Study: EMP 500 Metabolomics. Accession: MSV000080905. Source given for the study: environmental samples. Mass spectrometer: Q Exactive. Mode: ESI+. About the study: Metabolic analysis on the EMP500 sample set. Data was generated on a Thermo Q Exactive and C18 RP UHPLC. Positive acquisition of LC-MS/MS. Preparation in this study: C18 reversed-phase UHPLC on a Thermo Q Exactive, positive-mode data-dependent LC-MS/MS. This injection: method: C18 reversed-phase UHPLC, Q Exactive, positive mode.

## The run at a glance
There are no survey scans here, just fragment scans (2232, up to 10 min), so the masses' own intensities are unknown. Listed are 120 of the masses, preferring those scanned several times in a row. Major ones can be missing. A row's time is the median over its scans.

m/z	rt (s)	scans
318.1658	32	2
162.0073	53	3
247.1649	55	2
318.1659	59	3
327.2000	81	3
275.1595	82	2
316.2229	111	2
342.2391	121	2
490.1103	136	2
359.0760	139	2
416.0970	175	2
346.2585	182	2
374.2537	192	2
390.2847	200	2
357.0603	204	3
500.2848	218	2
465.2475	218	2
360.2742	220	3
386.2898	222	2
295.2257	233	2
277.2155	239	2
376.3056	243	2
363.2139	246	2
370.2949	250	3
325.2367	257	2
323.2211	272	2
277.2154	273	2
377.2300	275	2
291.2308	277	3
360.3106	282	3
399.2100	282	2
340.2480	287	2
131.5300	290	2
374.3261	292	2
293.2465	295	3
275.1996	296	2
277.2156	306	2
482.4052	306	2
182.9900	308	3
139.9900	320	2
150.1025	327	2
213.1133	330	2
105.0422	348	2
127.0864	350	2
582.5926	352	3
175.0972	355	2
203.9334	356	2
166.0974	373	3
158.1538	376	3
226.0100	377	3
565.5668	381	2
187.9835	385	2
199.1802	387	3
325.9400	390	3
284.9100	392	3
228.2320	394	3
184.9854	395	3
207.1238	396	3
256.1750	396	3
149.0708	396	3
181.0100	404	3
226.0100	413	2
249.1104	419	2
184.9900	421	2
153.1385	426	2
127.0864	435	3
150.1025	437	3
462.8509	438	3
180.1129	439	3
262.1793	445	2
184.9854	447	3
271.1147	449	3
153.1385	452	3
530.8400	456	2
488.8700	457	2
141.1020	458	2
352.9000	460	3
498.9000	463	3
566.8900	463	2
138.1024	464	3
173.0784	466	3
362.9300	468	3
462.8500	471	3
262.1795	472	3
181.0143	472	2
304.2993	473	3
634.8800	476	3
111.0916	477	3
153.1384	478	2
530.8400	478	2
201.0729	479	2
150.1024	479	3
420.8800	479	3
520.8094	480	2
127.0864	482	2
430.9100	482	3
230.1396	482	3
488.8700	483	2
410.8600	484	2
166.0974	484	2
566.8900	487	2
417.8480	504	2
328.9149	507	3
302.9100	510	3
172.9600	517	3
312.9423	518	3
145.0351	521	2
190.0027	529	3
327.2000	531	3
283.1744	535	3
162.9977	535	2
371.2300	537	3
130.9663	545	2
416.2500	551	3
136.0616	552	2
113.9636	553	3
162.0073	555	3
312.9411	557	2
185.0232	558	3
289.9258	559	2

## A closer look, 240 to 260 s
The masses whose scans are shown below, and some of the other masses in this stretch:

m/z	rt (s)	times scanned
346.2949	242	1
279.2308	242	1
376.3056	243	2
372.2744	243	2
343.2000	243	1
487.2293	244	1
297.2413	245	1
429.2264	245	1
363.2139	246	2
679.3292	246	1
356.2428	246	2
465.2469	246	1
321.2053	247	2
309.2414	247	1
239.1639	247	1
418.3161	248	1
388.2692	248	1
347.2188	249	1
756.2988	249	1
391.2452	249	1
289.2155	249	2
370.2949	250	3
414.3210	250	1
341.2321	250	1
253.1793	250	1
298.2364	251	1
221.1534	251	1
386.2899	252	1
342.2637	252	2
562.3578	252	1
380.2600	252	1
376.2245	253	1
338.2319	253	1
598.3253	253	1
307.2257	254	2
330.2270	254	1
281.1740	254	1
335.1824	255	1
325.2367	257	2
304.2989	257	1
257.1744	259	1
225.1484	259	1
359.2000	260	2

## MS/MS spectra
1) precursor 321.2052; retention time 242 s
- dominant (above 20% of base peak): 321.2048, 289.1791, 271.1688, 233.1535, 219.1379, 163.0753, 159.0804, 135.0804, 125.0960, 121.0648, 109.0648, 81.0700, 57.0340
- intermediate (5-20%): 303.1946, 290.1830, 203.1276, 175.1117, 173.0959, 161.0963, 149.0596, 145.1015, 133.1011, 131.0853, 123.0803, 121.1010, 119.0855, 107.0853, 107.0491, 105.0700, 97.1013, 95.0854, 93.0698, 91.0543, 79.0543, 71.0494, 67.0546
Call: Composition C19H29O4+; not identified further. (p = 1.00).
Assigned peaks:
  57.0340 C3H5O+
  67.0546 C5H7+
  71.0494 C4H7O+
  79.0543 C6H7+
  81.0700 C6H9+
  91.0543 C7H7+
  93.0698 C7H9+
  95.0854 C7H11+
  97.1013 C7H13+
  105.0700 C8H9+
  107.0491 C7H7O+
  107.0853 C8H11+
  109.0648 C7H9O+
  119.0855 C9H11+
  121.0648 C8H9O+
  121.1010 C9H13+
  123.0803 C8H11O+
  125.0960 C8H13O+
  131.0853 C10H11+
  133.1011 C10H13+
  135.0804 C9H11O+
  145.1015 C11H13+
  149.0596 C9H9O2+
  159.0804 C11H11O+
  161.0963 C11H13O+
  163.0753 C10H11O2+
  173.0959 C12H13O+
  175.1117 C12H15O+
  203.1276 C10H19O4+
  219.1379 C14H19O2+
  233.1535 C15H21O2+
  271.1688 C18H23O2+
  289.1791 C18H25O3+
  303.1946 C19H27O3+
  321.2048 C19H29O4+ (precursor)

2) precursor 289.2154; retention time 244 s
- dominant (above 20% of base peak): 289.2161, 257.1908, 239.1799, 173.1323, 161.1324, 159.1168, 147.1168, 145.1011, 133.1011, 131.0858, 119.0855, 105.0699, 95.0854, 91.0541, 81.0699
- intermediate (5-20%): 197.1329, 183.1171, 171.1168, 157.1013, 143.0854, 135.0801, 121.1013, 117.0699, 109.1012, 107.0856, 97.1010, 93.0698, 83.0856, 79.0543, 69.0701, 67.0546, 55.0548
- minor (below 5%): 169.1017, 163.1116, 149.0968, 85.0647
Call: Composition C19H29O2+; not identified further. (p = 1.00).
Assigned peaks:
  55.0548 C4H7+
  67.0546 C5H7+
  69.0701 C5H9+
  79.0543 C6H7+
  81.0699 C6H9+
  83.0856 C6H11+
  85.0647 C5H9O+
  91.0541 C7H7+
  93.0698 C7H9+
  95.0854 C7H11+
  97.1010 C7H13+
  105.0699 C8H9+
  107.0856 C8H11+
  109.1012 C8H13+
  117.0699 C9H9+
  119.0855 C9H11+
  121.1013 C9H13+
  131.0858 C10H11+
  133.1011 C10H13+
  135.0801 C9H11O+
  143.0854 C11H11+
  145.1011 C11H13+
  147.1168 C11H15+
  149.0968 C10H13O+
  157.1013 C12H13+
  159.1168 C12H15+
  161.1324 C12H17+
  163.1116 C11H15O+
  171.1168 C13H15+
  173.1323 C13H17+
  239.1799 C18H23+
  257.1908 C18H25O+
  289.2161 C19H29O2+ (precursor)

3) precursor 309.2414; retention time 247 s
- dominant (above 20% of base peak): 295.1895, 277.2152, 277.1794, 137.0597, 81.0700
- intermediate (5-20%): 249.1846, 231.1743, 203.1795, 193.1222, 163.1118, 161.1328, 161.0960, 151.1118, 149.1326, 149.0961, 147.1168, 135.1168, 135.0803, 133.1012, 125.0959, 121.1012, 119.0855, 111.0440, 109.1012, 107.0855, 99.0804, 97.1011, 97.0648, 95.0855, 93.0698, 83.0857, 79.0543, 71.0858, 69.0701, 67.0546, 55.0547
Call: Composition C19H33O3+; not identified further. (p = 1.00).
Assigned peaks:
  55.0547 C4H7+
  67.0546 C5H7+
  69.0701 C5H9+
  71.0858 C5H11+
  79.0543 C6H7+
  81.0700 C6H9+
  83.0857 C6H11+
  93.0698 C7H9+
  95.0855 C7H11+
  97.0648 C6H9O+
  97.1011 C7H13+
  99.0804 C6H11O+
  107.0855 C8H11+
  109.1012 C8H13+
  111.0440 C6H7O2+
  119.0855 C9H11+
  121.1012 C9H13+
  125.0959 C8H13O+
  133.1012 C10H13+
  135.0803 C9H11O+
  135.1168 C10H15+
  137.0597 C8H9O2+
  147.1168 C11H15+
  149.0961 C10H13O+
  149.1326 C11H17+
  151.1118 C10H15O+
  161.0960 C11H13O+
  161.1328 C12H17+
  163.1118 C11H15O+
  193.1222 C12H17O2+
  203.1795 C15H23+
  231.1743 C16H23O+
  249.1846 C16H25O2+
  277.2152 C18H29O2+

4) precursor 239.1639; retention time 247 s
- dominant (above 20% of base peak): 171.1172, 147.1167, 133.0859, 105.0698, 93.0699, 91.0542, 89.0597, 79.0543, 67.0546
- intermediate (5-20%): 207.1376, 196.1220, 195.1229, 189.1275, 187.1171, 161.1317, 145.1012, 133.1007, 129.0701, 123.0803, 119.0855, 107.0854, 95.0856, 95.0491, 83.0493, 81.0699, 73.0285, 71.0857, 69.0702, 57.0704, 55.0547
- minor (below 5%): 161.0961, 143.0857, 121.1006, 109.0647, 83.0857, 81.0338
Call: Ion C14H23O3+, likely [M+H]+ of C14H22O3; structure open. (p = 0.74).
Assigned peaks:
  55.0547 C4H7+
  57.0704 C4H9+
  67.0546 C5H7+
  69.0702 C5H9+
  71.0857 C5H11+
  73.0285 C3H5O2+
  79.0543 C6H7+
  81.0699 C6H9+
  83.0493 C5H7O+
  83.0857 C6H11+
  91.0542 C7H7+
  93.0699 C7H9+
  95.0491 C6H7O+
  95.0856 C7H11+
  105.0698 C8H9+
  107.0854 C8H11+
  109.0647 C7H9O+
  119.0855 C9H11+
  121.1006 C9H13+
  123.0803 C8H11O+
  129.0701 C10H9+
  133.1007 C10H13+
  143.0857 C11H11+
  145.1012 C11H13+
  147.1167 C11H15+
  161.0961 C11H13O+
  161.1317 C12H17+
  171.1172 C13H15+
  189.1275 C13H17O+
  207.1376 C13H19O2+

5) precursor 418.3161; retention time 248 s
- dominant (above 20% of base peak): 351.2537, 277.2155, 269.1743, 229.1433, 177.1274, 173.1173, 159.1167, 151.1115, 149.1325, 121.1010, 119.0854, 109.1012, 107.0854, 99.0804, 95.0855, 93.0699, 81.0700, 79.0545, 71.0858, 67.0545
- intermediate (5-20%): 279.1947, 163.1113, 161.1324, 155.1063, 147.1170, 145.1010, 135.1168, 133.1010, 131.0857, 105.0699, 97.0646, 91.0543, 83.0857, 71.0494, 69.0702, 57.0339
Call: Ion C22H44NO6+, likely [M+NH4]+ of C22H40O6; structure open. (p = 0.76).
Assigned peaks:
  57.0339 C3H5O+
  67.0545 C5H7+
  69.0702 C5H9+
  71.0494 C4H7O+
  71.0858 C5H11+
  79.0545 C6H7+
  81.0700 C6H9+
  83.0857 C6H11+
  91.0543 C7H7+
  93.0699 C7H9+
  95.0855 C7H11+
  97.0646 C6H9O+
  99.0804 C6H11O+
  105.0699 C8H9+
  107.0854 C8H11+
  109.1012 C8H13+
  119.0854 C9H11+
  121.1010 C9H13+
  131.0857 C10H11+
  133.1010 C10H13+
  135.1168 C10H15+
  145.1010 C11H13+
  147.1170 C11H15+
  149.1325 C11H17+
  151.1115 C10H15O+
  155.1063 C9H15O2+
  159.1167 C12H15+
  161.1324 C12H17+
  163.1113 C11H15O+
  173.1173 C9H17O3+
  177.1274 C12H17O+
  229.1433 C12H21O4+
  351.2537 C21H35O4+

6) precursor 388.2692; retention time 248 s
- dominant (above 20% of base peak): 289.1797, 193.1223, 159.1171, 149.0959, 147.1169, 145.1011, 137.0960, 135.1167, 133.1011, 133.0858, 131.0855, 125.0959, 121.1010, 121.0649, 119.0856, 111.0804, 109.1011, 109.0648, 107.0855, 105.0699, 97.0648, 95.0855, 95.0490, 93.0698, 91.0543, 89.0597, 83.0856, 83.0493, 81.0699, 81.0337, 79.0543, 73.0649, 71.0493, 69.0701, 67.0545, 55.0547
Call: Ion C20H38NO6+, likely [M+NH4]+ of C20H34O6; structure open. (p = 0.95).
Assigned peaks:
  55.0547 C4H7+
  67.0545 C5H7+
  69.0701 C5H9+
  71.0493 C4H7O+
  73.0649 C4H9O+
  79.0543 C6H7+
  81.0337 C5H5O+
  81.0699 C6H9+
  83.0493 C5H7O+
  83.0856 C6H11+
  89.0597 C4H9O2+
  91.0543 C7H7+
  93.0698 C7H9+
  95.0490 C6H7O+
  95.0855 C7H11+
  97.0648 C6H9O+
  105.0699 C8H9+
  107.0855 C8H11+
  109.0648 C7H9O+
  109.1011 C8H13+
  111.0804 C7H11O+
  119.0856 C9H11+
  121.0649 C8H9O+
  121.1010 C9H13+
  125.0959 C8H13O+
  131.0855 C10H11+
  133.0858 C6H13O3+
  133.1011 C10H13+
  135.1167 C10H15+
  137.0960 C9H13O+
  145.1011 C11H13+
  147.1169 C11H15+
  149.0959 C10H13O+
  159.1171 C12H15+
  193.1223 C12H17O2+
  289.1797 C18H25O3+

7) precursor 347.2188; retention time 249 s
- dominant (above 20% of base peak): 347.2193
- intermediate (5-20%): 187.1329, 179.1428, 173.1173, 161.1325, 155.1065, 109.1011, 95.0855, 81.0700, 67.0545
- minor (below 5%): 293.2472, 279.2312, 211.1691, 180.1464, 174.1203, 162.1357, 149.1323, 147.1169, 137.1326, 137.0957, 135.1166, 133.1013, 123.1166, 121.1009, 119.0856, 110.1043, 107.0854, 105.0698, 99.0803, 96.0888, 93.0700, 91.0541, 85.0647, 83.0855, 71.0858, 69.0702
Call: Ion C19H32NaO4+, likely [M+Na]+ of C19H32O4; structure open. (p = 0.76).
Assigned peaks:
  67.0545 C5H7+
  69.0702 C5H9+
  71.0858 C5H11+
  81.0700 C6H9+
  83.0855 C6H11+
  85.0647 C5H9O+
  91.0541 C7H7+
  93.0700 C7H9+
  95.0855 C7H11+
  99.0803 C6H11O+
  105.0698 C8H9+
  107.0854 C8H11+
  109.1011 C8H13+
  119.0856 C9H11+
  121.1009 C9H13+
  123.1166 C9H15+
  133.1013 C10H13+
  135.1166 C10H15+
  137.0957 C9H13O+
  137.1326 C10H17+
  147.1169 C11H15+
  149.1323 C11H17+
  155.1065 C9H15O2+
  161.1325 C12H17+
  173.1173 C9H17O3+
  179.1428 C12H19O+
  187.1329 C10H19O3+
  211.1691 C13H23O2+
  347.2193 C19H32NaO4+ (precursor)

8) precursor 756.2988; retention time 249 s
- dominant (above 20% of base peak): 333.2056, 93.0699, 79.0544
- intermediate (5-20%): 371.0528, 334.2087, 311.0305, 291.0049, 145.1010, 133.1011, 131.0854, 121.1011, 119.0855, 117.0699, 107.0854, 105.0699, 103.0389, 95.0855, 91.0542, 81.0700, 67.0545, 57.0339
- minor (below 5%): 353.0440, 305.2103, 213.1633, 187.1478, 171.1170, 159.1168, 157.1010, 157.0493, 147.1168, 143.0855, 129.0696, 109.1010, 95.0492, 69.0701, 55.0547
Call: By mass alone: 145.1010 C11H13+, 133.1011 C10H13+, 131.0854 C10H11+, 121.1011 C9H13+, 119.0855 C9H11+, 117.0699 C9H9+, 107.0854 C8H11+, 105.0699 C8H9+, 103.0389 C4H7O3+, 95.0855 C7H11+, 93.0699 C7H9+, 91.0542 C7H7+, 81.0700 C6H9+, 79.0544 C6H7+, 67.0545 C5H7+, 57.0339 C3H5O+.

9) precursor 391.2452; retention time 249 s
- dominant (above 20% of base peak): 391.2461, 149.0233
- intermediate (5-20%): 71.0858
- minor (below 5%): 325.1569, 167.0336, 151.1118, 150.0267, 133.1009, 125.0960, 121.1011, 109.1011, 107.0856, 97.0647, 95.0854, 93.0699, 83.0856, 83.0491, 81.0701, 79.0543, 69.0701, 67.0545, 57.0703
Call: Ion C21H36NaO5+, likely [M+Na]+ of C21H36O5; structure open. This scan alone may not settle the call. (p = 0.88).
Assigned peaks:
  57.0703 C4H9+
  69.0701 C5H9+
  71.0858 C5H11+
  83.0491 C5H7O+
  93.0699 C7H9+
  95.0854 C7H11+
  109.1011 C8H13+
  149.0233 C8H5O3+
  167.0336 C8H7O4+
  391.2461 C21H36NaO5+ (precursor)

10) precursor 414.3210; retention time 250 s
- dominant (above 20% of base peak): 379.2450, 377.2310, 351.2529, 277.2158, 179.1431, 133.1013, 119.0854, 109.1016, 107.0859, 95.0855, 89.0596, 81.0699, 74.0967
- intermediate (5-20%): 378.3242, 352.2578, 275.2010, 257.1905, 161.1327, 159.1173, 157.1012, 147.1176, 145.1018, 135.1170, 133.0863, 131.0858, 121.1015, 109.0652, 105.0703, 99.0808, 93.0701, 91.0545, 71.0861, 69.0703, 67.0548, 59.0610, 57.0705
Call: Composition C23H44NO5+; not identified further. (p = 0.94).
Assigned peaks:
  57.0705 C4H9+
  67.0548 C5H7+
  69.0703 C5H9+
  71.0861 C5H11+
  81.0699 C6H9+
  91.0545 C7H7+
  93.0701 C7H9+
  95.0855 C7H11+
  99.0808 C6H11O+
  105.0703 C8H9+
  107.0859 C8H11+
  109.0652 C7H9O+
  109.1016 C8H13+
  119.0854 C9H11+
  121.1015 C9H13+
  131.0858 C10H11+
  133.1013 C10H13+
  135.1170 C10H15+
  145.1018 C11H13+
  147.1176 C11H15+
  157.1012 C12H13+
  159.1173 C12H15+
  161.1327 C12H17+
  179.1431 C12H19O+
  351.2529 C21H35O4+

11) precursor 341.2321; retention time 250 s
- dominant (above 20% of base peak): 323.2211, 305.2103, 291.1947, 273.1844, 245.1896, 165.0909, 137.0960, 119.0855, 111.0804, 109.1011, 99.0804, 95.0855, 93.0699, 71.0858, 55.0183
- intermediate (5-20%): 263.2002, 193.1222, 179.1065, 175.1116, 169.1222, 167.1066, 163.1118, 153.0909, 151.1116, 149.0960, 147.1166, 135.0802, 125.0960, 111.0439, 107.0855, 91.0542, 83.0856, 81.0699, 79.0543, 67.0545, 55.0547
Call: Composition C19H33O5+; not identified further. (p = 0.99).
Assigned peaks:
  55.0183 C3H3O+
  55.0547 C4H7+
  67.0545 C5H7+
  71.0858 C5H11+
  79.0543 C6H7+
  81.0699 C6H9+
  83.0856 C6H11+
  91.0542 C7H7+
  93.0699 C7H9+
  95.0855 C7H11+
  99.0804 C6H11O+
  107.0855 C8H11+
  109.1011 C8H13+
  111.0439 C6H7O2+
  111.0804 C7H11O+
  119.0855 C9H11+
  125.0960 C8H13O+
  135.0802 C9H11O+
  137.0960 C9H13O+
  147.1166 C11H15+
  149.0960 C10H13O+
  151.1116 C10H15O+
  153.0909 C9H13O2+
  163.1118 C11H15O+
  165.0909 C10H13O2+
  167.1066 C10H15O2+
  169.1222 C10H17O2+
  175.1116 C12H15O+
  179.1065 C11H15O2+
  193.1222 C12H17O2+
  245.1896 C17H25O+
  263.2002 C17H27O2+
  273.1844 C18H25O2+
  291.1947 C18H27O3+
  305.2103 C19H29O3+
  323.2211 C19H31O4+

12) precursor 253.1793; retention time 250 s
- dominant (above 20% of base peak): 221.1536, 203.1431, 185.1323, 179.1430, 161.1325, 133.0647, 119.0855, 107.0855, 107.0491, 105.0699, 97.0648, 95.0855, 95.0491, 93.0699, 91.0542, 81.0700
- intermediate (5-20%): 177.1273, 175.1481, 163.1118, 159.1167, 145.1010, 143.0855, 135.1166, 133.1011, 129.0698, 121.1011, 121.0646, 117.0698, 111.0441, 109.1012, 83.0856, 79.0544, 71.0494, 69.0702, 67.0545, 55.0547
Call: Ion C15H25O3+, likely [M+H]+ of C15H24O3; structure open. (p = 0.76).
Assigned peaks:
  55.0547 C4H7+
  67.0545 C5H7+
  69.0702 C5H9+
  71.0494 C4H7O+
  79.0544 C6H7+
  81.0700 C6H9+
  83.0856 C6H11+
  91.0542 C7H7+
  93.0699 C7H9+
  95.0491 C6H7O+
  95.0855 C7H11+
  97.0648 C6H9O+
  105.0699 C8H9+
  107.0491 C7H7O+
  107.0855 C8H11+
  109.1012 C8H13+
  111.0441 C6H7O2+
  117.0698 C9H9+
  119.0855 C9H11+
  121.0646 C8H9O+
  121.1011 C9H13+
  129.0698 C10H9+
  133.0647 C9H9O+
  133.1011 C10H13+
  135.1166 C10H15+
  159.1167 C12H15+
  161.1325 C12H17+
  163.1118 C11H15O+
  175.1481 C13H19+
  177.1273 C12H17O+
  179.1430 C12H19O+
  185.1323 C14H17+
  203.1431 C14H19O+
  221.1536 C14H21O2+

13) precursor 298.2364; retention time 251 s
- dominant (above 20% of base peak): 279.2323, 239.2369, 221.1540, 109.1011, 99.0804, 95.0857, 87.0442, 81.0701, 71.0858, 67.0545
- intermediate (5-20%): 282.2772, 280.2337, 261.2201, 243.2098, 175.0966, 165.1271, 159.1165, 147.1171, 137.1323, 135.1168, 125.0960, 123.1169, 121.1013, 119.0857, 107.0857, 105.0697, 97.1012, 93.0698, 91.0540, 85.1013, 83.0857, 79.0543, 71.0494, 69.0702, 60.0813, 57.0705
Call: Composition C17H32NO3+; not identified further. (p = 0.99).
Assigned peaks:
  57.0705 C4H9+
  67.0545 C5H7+
  69.0702 C5H9+
  71.0494 C4H7O+
  71.0858 C5H11+
  79.0543 C6H7+
  81.0701 C6H9+
  83.0857 C6H11+
  85.1013 C6H13+
  87.0442 C4H7O2+
  91.0540 C7H7+
  93.0698 C7H9+
  95.0857 C7H11+
  97.1012 C7H13+
  99.0804 C6H11O+
  105.0697 C8H9+
  107.0857 C8H11+
  109.1011 C8H13+
  119.0857 C9H11+
  121.1013 C9H13+
  123.1169 C9H15+
  125.0960 C8H13O+
  135.1168 C10H15+
  137.1323 C10H17+
  147.1171 C11H15+
  159.1165 C12H15+
  165.1271 C11H17O+
  221.1540 C14H21O2+
  239.2369 C16H31O+

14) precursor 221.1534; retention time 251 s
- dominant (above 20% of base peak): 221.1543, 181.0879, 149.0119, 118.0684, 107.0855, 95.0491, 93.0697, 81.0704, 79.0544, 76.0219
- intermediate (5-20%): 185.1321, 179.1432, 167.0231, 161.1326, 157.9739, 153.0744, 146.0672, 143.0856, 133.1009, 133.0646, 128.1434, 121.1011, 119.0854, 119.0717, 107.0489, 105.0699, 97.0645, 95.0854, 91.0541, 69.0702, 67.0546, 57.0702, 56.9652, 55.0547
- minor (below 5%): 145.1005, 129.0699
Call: Composition C14H21O2+; not identified further. (p = 0.97).
Assigned peaks:
  55.0547 C4H7+
  57.0702 C4H9+
  67.0546 C5H7+
  69.0702 C5H9+
  79.0544 C6H7+
  81.0704 C6H9+
  91.0541 C7H7+
  93.0697 C7H9+
  95.0491 C6H7O+
  95.0854 C7H11+
  97.0645 C6H9O+
  105.0699 C8H9+
  107.0489 C7H7O+
  107.0855 C8H11+
  119.0854 C9H11+
  121.1011 C9H13+
  133.0646 C9H9O+
  133.1009 C10H13+
  143.0856 C11H11+
  145.1005 C11H13+
  161.1326 C12H17+
  179.1432 C12H19O+
  185.1321 C14H17+
  221.1543 C14H21O2+ (precursor)

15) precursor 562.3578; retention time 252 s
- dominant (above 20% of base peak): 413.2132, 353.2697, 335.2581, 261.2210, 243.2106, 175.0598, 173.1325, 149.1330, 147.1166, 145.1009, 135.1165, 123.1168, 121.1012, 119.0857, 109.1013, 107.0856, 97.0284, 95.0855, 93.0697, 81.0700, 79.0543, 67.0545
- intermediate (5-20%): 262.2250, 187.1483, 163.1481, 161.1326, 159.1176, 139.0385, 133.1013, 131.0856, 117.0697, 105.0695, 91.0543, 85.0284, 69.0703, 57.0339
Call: Ion C28H52NO10+, likely [M+NH4]+ of C28H48O10; structure open. (p = 0.94).
Assigned peaks:
  57.0339 C3H5O+
  67.0545 C5H7+
  69.0703 C5H9+
  79.0543 C6H7+
  81.0700 C6H9+
  85.0284 C4H5O2+
  91.0543 C7H7+
  93.0697 C7H9+
  95.0855 C7H11+
  97.0284 C5H5O2+
  105.0695 C8H9+
  107.0856 C8H11+
  109.1013 C8H13+
  117.0697 C9H9+
  119.0857 C9H11+
  121.1012 C9H13+
  123.1168 C9H15+
  131.0856 C10H11+
  133.1013 C10H13+
  135.1165 C10H15+
  139.0385 C7H7O3+
  145.1009 C11H13+
  147.1166 C11H15+
  149.1330 C11H17+
  159.1176 C12H15+
  161.1326 C12H17+
  163.1481 C12H19+
  173.1325 C13H17+
  175.0598 C7H11O5+
  187.1483 C14H19+
  243.2106 C18H27+
  261.2210 C18H29O+
  335.2581 C21H35O3+
  353.2697 C21H37O4+

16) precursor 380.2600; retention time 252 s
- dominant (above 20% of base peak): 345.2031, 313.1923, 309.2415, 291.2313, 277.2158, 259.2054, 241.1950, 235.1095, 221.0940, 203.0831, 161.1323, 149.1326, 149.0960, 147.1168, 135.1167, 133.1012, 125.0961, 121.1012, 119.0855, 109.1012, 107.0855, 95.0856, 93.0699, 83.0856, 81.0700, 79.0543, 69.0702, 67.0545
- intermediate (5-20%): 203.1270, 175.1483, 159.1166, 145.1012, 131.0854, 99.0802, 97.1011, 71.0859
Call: By mass alone: 161.1323 C12H17+, 159.1166 C12H15+, 149.1326 C11H17+, 147.1168 C11H15+, 145.1012 C11H13+, 135.1167 C10H15+, 133.1012 C10H13+, 131.0854 C10H11+, 121.1012 C9H13+, 119.0855 C9H11+, 109.1012 C8H13+, 107.0855 C8H11+, 97.1011 C7H13+, 95.0856 C7H11+, 93.0699 C7H9+, 83.0856 C6H11+, 81.0700 C6H9+, 79.0543 C6H7+, 71.0859 C5H11+, 69.0702 C5H9+, 67.0545 C5H7+.

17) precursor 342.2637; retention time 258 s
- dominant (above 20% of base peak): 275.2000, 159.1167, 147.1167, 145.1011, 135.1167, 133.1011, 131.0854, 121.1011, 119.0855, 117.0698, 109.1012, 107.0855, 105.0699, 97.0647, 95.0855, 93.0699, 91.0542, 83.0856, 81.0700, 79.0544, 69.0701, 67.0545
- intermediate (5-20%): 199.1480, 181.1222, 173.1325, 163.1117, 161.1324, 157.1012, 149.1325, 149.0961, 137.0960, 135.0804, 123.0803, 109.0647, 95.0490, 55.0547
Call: Appears at about the same time as scan 7, and the two masses fit one molecule, C19H32O4, as [M+Na]+ there and [M+NH4]+ here. That would make the ion C19H36NO4+.
Assigned peaks:
  55.0547 C4H7+
  67.0545 C5H7+
  69.0701 C5H9+
  79.0544 C6H7+
  81.0700 C6H9+
  83.0856 C6H11+
  91.0542 C7H7+
  93.0699 C7H9+
  95.0490 C6H7O+
  95.0855 C7H11+
  97.0647 C6H9O+
  105.0699 C8H9+
  107.0855 C8H11+
  109.0647 C7H9O+
  109.1012 C8H13+
  117.0698 C9H9+
  119.0855 C9H11+
  121.1011 C9H13+
  123.0803 C8H11O+
  131.0854 C10H11+
  133.1011 C10H13+
  135.0804 C9H11O+
  135.1167 C10H15+
  137.0960 C9H13O+
  145.1011 C11H13+
  147.1167 C11H15+
  149.0961 C10H13O+
  149.1325 C11H17+
  157.1012 C12H13+
  159.1167 C12H15+
  161.1324 C12H17+
  163.1117 C11H15O+
  173.1325 C13H17+
  181.1222 C11H17O2+
  275.2000 C18H27O2+

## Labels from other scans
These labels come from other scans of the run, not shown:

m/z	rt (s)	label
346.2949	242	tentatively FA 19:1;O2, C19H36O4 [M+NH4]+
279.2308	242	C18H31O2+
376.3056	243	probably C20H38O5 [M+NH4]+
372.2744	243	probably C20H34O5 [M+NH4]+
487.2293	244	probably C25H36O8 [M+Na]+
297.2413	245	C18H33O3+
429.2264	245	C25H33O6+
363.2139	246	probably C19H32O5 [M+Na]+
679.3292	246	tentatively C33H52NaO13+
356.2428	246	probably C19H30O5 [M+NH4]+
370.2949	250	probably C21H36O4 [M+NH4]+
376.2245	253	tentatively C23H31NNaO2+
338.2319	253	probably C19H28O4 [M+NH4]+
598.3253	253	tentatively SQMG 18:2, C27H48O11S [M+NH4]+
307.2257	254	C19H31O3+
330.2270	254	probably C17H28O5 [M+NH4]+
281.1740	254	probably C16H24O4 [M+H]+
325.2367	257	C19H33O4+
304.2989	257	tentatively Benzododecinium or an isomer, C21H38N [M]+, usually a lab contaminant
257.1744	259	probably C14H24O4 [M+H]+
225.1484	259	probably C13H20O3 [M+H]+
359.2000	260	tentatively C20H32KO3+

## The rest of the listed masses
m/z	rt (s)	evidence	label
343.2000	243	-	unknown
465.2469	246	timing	probably [M+H]+ of the molecule that gives 487.2293 (C25H36O8)
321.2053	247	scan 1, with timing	probably [M+H-H2O]+ of the molecule that gives 356.2428 (C19H30O5)
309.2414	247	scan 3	C19H33O3+
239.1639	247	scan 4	probably C14H22O3 [M+H]+
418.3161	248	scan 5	probably C22H40O6 [M+NH4]+
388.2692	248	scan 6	probably C20H34O6 [M+NH4]+
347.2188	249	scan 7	probably C19H32O4 [M+Na]+
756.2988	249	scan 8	unknown
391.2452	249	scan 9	probably C21H36O5 [M+Na]+
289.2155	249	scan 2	C19H29O2+
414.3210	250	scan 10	C23H44NO5+
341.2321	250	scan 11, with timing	probably [M+H]+ of the molecule that gives 363.2139 (C19H32O5)
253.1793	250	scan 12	probably C15H24O3 [M+H]+
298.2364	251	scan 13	C17H32NO3+
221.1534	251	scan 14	C14H21O2+
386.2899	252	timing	probably [M+NH4]+ of the molecule that gives 391.2452 (C21H36O5)
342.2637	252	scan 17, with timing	probably [M+NH4]+ of the molecule that gives 347.2188 (C19H32O4)
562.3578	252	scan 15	probably C28H48O10 [M+NH4]+
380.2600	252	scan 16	unknown
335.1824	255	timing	probably [M+Na]+ of the molecule that gives 330.2270 (C17H28O5)

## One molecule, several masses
- At 244 s, 2 masses probably come from one molecule, C25H36O8: 487.2293 [M+Na]+ and 465.2469 [M+H]+.
- At 246 s, 2 masses probably come from one molecule, C19H32O5: 363.2139 [M+Na]+ and 341.2321 [M+H]+.
- At 246 s, 2 masses probably come from one molecule, C19H30O5: 356.2428 [M+NH4]+ and 321.2053 [M+H-H2O]+.
- At 249 s, 2 masses probably come from one molecule, C19H32O4: 347.2188 [M+Na]+ and 342.2637 [M+NH4]+.
- At 249 s, 2 masses probably come from one molecule, C21H36O5: 391.2452 [M+Na]+ and 386.2899 [M+NH4]+.
- At 254 s, 2 masses probably come from one molecule, C17H28O5: 330.2270 [M+NH4]+ and 335.1824 [M+Na]+.